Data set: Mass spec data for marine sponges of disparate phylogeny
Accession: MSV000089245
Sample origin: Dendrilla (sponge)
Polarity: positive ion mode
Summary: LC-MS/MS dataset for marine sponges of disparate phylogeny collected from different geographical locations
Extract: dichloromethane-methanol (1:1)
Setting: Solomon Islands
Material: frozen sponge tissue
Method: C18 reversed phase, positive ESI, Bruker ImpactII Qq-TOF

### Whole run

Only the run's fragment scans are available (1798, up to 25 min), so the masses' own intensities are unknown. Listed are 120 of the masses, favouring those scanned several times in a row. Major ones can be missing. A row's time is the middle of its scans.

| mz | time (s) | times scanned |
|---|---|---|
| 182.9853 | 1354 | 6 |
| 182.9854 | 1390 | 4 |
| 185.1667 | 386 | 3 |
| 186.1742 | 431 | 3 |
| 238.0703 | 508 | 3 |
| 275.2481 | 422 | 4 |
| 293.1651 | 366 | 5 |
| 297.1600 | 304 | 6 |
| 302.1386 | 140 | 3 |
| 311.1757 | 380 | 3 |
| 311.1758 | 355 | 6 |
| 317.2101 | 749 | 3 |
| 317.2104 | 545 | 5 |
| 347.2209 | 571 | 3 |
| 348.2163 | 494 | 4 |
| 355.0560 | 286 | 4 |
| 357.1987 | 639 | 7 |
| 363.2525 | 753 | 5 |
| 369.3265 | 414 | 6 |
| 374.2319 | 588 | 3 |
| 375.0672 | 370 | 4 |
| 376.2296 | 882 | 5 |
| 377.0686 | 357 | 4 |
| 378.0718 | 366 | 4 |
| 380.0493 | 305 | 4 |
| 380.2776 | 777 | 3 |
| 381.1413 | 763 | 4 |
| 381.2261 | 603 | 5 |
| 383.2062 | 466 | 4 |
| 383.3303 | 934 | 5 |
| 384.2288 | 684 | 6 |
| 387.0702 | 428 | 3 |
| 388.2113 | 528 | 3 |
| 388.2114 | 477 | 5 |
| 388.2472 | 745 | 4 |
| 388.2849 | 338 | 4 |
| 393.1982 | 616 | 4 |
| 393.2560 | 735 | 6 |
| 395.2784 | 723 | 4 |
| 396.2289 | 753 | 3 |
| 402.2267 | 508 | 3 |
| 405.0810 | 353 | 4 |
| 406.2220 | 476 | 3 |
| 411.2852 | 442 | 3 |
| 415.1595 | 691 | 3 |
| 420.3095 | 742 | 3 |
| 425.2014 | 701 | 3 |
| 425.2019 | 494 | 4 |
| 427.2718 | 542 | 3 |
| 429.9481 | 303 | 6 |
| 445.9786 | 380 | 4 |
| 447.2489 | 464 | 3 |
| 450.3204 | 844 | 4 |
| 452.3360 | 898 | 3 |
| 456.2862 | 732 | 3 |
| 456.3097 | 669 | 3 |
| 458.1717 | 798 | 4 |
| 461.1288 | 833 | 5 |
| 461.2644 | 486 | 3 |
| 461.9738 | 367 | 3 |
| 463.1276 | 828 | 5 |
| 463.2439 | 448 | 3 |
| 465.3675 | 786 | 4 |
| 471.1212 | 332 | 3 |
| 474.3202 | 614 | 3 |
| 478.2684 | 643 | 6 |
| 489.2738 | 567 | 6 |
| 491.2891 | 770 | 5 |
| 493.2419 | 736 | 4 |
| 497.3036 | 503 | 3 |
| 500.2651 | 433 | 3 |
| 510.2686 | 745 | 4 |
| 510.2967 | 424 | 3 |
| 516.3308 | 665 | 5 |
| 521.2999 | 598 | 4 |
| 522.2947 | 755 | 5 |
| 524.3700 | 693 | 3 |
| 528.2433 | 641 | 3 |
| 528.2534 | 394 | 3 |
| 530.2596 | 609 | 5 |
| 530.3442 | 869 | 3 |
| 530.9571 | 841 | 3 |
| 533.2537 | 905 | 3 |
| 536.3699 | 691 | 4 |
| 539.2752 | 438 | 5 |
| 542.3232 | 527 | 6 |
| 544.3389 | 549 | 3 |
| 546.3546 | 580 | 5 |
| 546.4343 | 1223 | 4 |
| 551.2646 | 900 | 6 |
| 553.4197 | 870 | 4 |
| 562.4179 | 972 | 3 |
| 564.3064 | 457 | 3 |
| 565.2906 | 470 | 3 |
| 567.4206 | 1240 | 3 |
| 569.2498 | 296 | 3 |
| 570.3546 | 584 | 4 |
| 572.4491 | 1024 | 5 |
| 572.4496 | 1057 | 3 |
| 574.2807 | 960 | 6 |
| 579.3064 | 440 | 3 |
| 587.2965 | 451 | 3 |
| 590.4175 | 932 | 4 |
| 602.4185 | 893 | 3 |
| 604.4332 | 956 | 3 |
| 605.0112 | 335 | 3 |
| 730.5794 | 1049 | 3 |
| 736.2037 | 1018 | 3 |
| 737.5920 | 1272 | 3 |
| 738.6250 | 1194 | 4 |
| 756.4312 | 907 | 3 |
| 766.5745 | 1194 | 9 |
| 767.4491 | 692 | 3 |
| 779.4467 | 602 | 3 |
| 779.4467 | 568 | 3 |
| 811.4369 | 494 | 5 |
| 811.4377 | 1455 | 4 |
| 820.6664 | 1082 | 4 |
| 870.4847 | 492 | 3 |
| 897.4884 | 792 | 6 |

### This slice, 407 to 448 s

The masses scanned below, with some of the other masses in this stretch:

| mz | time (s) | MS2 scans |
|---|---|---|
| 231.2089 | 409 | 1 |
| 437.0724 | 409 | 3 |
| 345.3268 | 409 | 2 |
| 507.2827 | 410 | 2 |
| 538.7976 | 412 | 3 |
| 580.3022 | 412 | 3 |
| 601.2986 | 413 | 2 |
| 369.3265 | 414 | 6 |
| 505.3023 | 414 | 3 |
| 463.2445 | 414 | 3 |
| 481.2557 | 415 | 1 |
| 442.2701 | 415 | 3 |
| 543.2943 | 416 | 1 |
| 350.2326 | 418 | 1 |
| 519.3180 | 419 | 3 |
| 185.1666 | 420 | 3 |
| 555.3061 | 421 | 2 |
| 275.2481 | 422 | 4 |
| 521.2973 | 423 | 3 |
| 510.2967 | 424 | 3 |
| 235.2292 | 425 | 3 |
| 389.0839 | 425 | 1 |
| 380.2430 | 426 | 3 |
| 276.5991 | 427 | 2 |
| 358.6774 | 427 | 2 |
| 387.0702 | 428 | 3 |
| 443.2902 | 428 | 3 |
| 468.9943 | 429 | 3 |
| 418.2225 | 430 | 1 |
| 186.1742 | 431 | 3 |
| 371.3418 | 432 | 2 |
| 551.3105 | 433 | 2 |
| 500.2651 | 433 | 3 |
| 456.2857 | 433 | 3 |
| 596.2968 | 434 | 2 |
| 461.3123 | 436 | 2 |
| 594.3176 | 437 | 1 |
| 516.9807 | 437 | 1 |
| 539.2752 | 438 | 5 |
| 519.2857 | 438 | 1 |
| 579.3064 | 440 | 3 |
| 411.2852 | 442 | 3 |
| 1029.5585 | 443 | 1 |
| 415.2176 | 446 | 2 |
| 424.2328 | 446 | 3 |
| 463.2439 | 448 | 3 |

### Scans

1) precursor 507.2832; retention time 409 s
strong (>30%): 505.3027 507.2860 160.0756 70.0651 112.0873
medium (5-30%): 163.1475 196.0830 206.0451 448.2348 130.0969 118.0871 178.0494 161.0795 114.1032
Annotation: Fragments with one fitting formula: 163.1475 C12H19+, 130.0969 C5H12N3O+, 70.0651 C4H8N+. Formula: undetermined. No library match.

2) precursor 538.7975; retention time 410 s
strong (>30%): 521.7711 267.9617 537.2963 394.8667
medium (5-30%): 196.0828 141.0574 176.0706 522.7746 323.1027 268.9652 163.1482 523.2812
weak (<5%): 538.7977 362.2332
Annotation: Mass differences fit NH3 to 521.7711. Fragments with one fitting formula: 163.1482 C12H19+. Formula: undetermined. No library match.

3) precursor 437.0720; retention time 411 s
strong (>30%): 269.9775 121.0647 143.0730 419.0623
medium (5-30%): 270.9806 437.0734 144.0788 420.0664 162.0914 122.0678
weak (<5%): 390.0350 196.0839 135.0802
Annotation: Mass differences fit H2O to 419.0623. Fragments with one fitting formula: 121.0647 C8H9O+. Formula: undetermined. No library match.

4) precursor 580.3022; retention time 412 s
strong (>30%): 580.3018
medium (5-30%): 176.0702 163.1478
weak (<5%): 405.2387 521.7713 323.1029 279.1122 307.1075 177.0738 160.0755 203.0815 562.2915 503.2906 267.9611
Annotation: Fragments with one fitting formula: 163.1478 C12H19+. Tentative formulas, best first: C32H42N3O7+, score 0.11. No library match.

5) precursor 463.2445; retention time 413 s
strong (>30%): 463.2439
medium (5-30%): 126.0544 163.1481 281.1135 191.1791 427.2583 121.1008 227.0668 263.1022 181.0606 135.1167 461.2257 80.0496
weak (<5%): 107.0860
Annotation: Fragments with one fitting formula: 163.1481 C12H19+, 135.1167 C10H15+, 121.1008 C9H13+, 80.0496 C5H6N+. Formula: undetermined. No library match.

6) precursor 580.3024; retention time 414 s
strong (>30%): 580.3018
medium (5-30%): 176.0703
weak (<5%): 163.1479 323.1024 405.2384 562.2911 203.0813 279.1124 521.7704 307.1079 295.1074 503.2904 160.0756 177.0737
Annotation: Mass differences fit H2O to 562.2911. Fragments with one fitting formula: 163.1479 C12H19+. Tentative formulas, best first: C32H42N3O7+, score 0.08. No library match.

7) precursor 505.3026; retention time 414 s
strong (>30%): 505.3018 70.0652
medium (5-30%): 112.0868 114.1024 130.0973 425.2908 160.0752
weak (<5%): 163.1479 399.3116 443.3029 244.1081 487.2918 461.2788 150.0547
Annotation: Fragments with one fitting formula: 163.1479 C12H19+, 70.0652 C4H8N+. Formula: undetermined. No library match.

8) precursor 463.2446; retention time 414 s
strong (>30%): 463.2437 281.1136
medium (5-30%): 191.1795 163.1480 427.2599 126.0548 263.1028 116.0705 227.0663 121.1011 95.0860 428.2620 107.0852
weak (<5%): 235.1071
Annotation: Fragments with one fitting formula: 163.1480 C12H19+, 126.0548 C6H8NO2+, 121.1011 C9H13+, 116.0705 C5H10NO2+, 107.0852 C8H11+, 95.0860 C7H11+. Tentative formulas, best first: C24H35N2O7+, score 0.24. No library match.

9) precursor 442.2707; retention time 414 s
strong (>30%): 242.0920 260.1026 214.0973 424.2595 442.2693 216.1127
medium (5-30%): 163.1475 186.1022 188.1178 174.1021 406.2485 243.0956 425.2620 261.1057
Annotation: Tentative composition C25H36N3O4+. (p = 0.63).
Peaks:
m/z 163.1475 C12H19+
m/z 174.1021 C10H12N3+
m/z 186.1022 C11H12N3+
m/z 188.1178 C11H14N3+
m/z 214.0973 C12H12N3O+
m/z 216.1127 C12H14N3O+
m/z 242.0920 C13H12N3O2+
m/z 260.1026 C13H14N3O3+
m/z 406.2485 C25H32N3O2+
m/z 424.2595 C25H34N3O3+
m/z 442.2693 C25H36N3O4+ (precursor)

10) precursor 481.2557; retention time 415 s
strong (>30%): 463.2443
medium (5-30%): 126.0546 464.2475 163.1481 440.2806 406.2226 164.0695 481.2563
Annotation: Mass differences fit H2O to 463.2443, C2H5NO2 to 406.2226. Fragments with one fitting formula: 163.1481 C12H19+, 126.0546 C6H8NO2+. Tentative formulas, best first: C24H37N2O8+, score 0.14. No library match.

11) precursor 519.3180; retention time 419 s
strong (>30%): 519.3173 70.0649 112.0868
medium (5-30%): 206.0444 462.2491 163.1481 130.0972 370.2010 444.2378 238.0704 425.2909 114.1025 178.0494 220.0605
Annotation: Fragments with one fitting formula: 163.1481 C12H19+, 70.0649 C4H8N+. Formula: undetermined. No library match.

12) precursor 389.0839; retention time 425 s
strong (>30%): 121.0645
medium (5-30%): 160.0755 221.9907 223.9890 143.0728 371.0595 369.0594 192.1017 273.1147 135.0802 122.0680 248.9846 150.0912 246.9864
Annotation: Fragments with one fitting formula: 150.0912 C9H12NO+, 135.0802 C9H11O+, 121.0645 C8H9O+. Formula: undetermined. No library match.

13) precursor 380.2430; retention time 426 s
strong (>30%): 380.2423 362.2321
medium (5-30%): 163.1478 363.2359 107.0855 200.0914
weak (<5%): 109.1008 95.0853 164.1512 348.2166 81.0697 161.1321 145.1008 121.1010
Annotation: Tentative composition C21H34NO5+. (p = 0.78).
Peaks:
m/z 81.0697 C6H9+
m/z 95.0853 C7H11+
m/z 107.0855 C8H11+
m/z 109.1008 C8H13+
m/z 121.1010 C9H13+
m/z 145.1008 C11H13+
m/z 161.1321 C12H17+
m/z 163.1478 C12H19+
m/z 200.0914 C9H14NO4+
m/z 348.2166 C20H30NO4+
m/z 362.2321 C21H32NO4+
m/z 380.2423 C21H34NO5+ (precursor)

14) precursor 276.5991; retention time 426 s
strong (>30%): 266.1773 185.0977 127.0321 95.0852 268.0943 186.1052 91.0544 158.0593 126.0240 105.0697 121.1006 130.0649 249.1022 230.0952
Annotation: Formula: undetermined. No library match.

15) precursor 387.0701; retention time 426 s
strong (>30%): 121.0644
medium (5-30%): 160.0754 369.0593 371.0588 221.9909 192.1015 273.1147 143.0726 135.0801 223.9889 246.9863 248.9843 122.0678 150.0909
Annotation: Ion C19H20BrN2O2+, likely [M+H]+ of C19H19BrN2O2; structure open. (p = 0.98).
Peaks:
m/z 121.0644 C8H9O+
m/z 135.0801 C9H11O+
m/z 143.0726 C10H9N+•
m/z 150.0909 C9H12NO+
m/z 160.0754 C10H10NO+
m/z 192.1015 C11H14NO2+
m/z 221.9909 C10H9BrN+
m/z 246.9863 C11H8BrN2+
m/z 273.1147 C19H15NO+•
m/z 369.0593 C19H18BrN2O+

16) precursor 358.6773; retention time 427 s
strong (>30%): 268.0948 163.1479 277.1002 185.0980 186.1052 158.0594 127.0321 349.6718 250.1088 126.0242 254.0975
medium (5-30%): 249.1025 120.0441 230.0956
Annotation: Formula: undetermined. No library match.

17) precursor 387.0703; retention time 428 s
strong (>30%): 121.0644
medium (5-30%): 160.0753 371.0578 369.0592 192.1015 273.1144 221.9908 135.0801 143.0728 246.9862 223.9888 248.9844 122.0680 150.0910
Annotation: Ion C19H20BrN2O2+, likely [M+H]+ of C19H19BrN2O2; structure open. (p = 0.98).
Peaks:
m/z 121.0644 C8H9O+
m/z 135.0801 C9H11O+
m/z 143.0728 C10H9N+•
m/z 150.0910 C9H12NO+
m/z 160.0753 C10H10NO+
m/z 192.1015 C11H14NO2+
m/z 221.9908 C10H9BrN+
m/z 246.9862 C11H8BrN2+
m/z 273.1144 C19H15NO+•
m/z 369.0592 C19H18BrN2O+

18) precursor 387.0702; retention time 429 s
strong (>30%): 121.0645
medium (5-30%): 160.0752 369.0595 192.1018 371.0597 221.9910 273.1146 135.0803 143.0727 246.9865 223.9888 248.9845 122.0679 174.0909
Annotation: Ion C19H20BrN2O2+, likely [M+H]+ of C19H19BrN2O2; structure open. (p = 0.98).
Peaks:
m/z 121.0645 C8H9O+
m/z 135.0803 C9H11O+
m/z 143.0727 C10H9N+•
m/z 160.0752 C10H10NO+
m/z 174.0909 C11H12NO+
m/z 192.1018 C11H14NO2+
m/z 221.9910 C10H9BrN+
m/z 246.9865 C11H8BrN2+
m/z 273.1146 C19H15NO+•
m/z 369.0595 C19H18BrN2O+

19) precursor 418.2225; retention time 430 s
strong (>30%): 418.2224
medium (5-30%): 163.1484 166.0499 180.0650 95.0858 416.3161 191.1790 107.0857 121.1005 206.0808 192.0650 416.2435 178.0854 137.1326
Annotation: Tentative formulas, best first: C23H32NO6+, score 0.65. If C23H32NO6+: assigned product ions: 206.0808 C11H12NO3+, 192.0650 C10H10NO3+, 191.1790 C14H23+, 180.0650 C9H10NO3+, 178.0854 C10H12NO2+, 166.0499 C8H8NO3+, 163.1484 C12H19+, 137.1326 C10H17+, 121.1005 C9H13+, 107.0857 C8H11+, 95.0858 C7H11+. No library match.

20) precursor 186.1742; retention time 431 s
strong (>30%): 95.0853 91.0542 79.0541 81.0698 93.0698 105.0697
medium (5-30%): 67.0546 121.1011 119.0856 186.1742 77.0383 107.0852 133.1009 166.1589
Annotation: Formula: undetermined. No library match.

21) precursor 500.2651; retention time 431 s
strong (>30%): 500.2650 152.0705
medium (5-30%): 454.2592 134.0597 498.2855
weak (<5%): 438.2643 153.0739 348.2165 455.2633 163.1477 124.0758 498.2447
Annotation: Mass differences fit CH2O2 to 454.2592. Fragments with one fitting formula: 152.0705 C8H10NO2+. Formula: undetermined. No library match.

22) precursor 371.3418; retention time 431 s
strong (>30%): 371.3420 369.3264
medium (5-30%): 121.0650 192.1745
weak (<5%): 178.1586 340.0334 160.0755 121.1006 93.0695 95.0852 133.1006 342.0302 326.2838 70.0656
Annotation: Tentative composition C25H43N2+.

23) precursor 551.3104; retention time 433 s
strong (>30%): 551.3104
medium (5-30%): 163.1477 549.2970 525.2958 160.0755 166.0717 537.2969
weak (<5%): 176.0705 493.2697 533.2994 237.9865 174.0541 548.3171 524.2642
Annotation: Tentative composition C32H43N2O6+. (p = 0.51).
Peaks:
m/z 160.0755 C10H10NO+
m/z 163.1477 C12H19+
m/z 174.0541 C10H8NO2+
m/z 176.0705 C10H10NO2+
m/z 493.2697 C29H37N2O5+
m/z 525.2958 C30H41N2O6+
m/z 533.2994 C32H41N2O5+
m/z 537.2969 C31H41N2O6+
m/z 551.3104 C32H43N2O6+ (precursor)

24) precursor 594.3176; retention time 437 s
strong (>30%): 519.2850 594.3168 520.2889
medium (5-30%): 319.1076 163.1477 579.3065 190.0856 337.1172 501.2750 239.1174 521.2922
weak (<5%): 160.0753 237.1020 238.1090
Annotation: Mass differences fit C2H5NO2 to 519.2850. Fragments with one fitting formula: 163.1477 C12H19+. Formula: undetermined. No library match.

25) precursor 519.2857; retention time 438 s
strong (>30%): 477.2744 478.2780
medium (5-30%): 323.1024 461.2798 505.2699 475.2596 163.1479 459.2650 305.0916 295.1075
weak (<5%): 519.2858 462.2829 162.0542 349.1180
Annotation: Mass differences fit C2H2O to 477.2744. Fragments with one fitting formula: 163.1479 C12H19+. Formula: undetermined. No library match.

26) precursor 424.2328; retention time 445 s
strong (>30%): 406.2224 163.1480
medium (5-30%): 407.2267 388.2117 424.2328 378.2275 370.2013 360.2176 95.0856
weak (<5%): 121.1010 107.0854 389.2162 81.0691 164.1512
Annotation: Ion C22H34NO7+, likely [M+H]+ of C22H33NO7; structure open. (p = 0.87).
Peaks:
m/z 81.0691 C6H9+
m/z 95.0856 C7H11+
m/z 107.0854 C8H11+
m/z 121.1010 C9H13+
m/z 163.1480 C12H19+
m/z 360.2176 C21H30NO4+
m/z 370.2013 C22H28NO4+
m/z 378.2275 C21H32NO5+
m/z 388.2117 C22H30NO5+
m/z 406.2224 C22H32NO6+
m/z 424.2328 C22H34NO7+ (precursor)

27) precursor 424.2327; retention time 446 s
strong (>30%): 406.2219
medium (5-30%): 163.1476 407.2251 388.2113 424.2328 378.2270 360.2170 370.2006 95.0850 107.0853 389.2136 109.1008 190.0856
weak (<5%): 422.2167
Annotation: Ion C22H34NO7+, likely [M+H]+ of C22H33NO7; structure open. (p = 0.87).
Peaks:
m/z 95.0850 C7H11+
m/z 107.0853 C8H11+
m/z 109.1008 C8H13+
m/z 163.1476 C12H19+
m/z 190.0856 C11H12NO2+
m/z 360.2170 C21H30NO4+
m/z 370.2006 C22H28NO4+
m/z 378.2270 C21H32NO5+
m/z 388.2113 C22H30NO5+
m/z 406.2219 C22H32NO6+
m/z 424.2328 C22H34NO7+ (precursor)

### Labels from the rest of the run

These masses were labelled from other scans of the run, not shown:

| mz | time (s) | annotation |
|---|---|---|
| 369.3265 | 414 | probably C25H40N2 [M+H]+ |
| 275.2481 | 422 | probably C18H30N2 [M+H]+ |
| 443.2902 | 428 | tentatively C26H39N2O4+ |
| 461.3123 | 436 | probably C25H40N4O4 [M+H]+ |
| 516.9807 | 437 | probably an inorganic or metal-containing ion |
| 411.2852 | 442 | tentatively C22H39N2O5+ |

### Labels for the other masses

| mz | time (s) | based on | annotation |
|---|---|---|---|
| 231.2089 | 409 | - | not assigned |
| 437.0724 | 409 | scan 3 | not assigned |
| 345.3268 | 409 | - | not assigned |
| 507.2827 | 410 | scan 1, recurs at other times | not assigned (perhaps background, or a peak's tail) |
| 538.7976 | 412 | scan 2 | not assigned |
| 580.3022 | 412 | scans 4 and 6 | not assigned |
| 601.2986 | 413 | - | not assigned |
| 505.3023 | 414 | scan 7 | not assigned |
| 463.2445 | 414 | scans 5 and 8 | not assigned |
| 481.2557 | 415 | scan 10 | not assigned |
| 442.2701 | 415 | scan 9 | tentatively C25H36N3O4+ |
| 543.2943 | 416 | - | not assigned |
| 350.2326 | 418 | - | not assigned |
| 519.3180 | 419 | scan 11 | not assigned |
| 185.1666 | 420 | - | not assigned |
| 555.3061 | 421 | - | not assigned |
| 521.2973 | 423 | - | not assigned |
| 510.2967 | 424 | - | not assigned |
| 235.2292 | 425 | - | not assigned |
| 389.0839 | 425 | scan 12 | not assigned |
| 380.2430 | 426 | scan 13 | tentatively C21H34NO5+ |
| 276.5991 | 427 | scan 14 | not assigned |
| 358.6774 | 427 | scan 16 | not assigned |
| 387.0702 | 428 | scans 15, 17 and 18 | probably C19H19BrN2O2 [M+H]+ |
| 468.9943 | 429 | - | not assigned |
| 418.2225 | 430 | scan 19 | not assigned |
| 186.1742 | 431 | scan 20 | not assigned |
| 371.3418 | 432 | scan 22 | tentatively C25H43N2+ |
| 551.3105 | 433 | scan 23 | tentatively C32H43N2O6+ |
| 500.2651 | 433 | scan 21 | not assigned |
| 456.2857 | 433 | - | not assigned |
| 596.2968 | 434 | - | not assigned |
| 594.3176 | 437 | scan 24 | not assigned |
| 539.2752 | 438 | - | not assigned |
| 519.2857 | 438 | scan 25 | not assigned |
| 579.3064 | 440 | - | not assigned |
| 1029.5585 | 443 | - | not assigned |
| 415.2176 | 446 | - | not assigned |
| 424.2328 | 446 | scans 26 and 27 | probably C22H33NO7 [M+H]+ |
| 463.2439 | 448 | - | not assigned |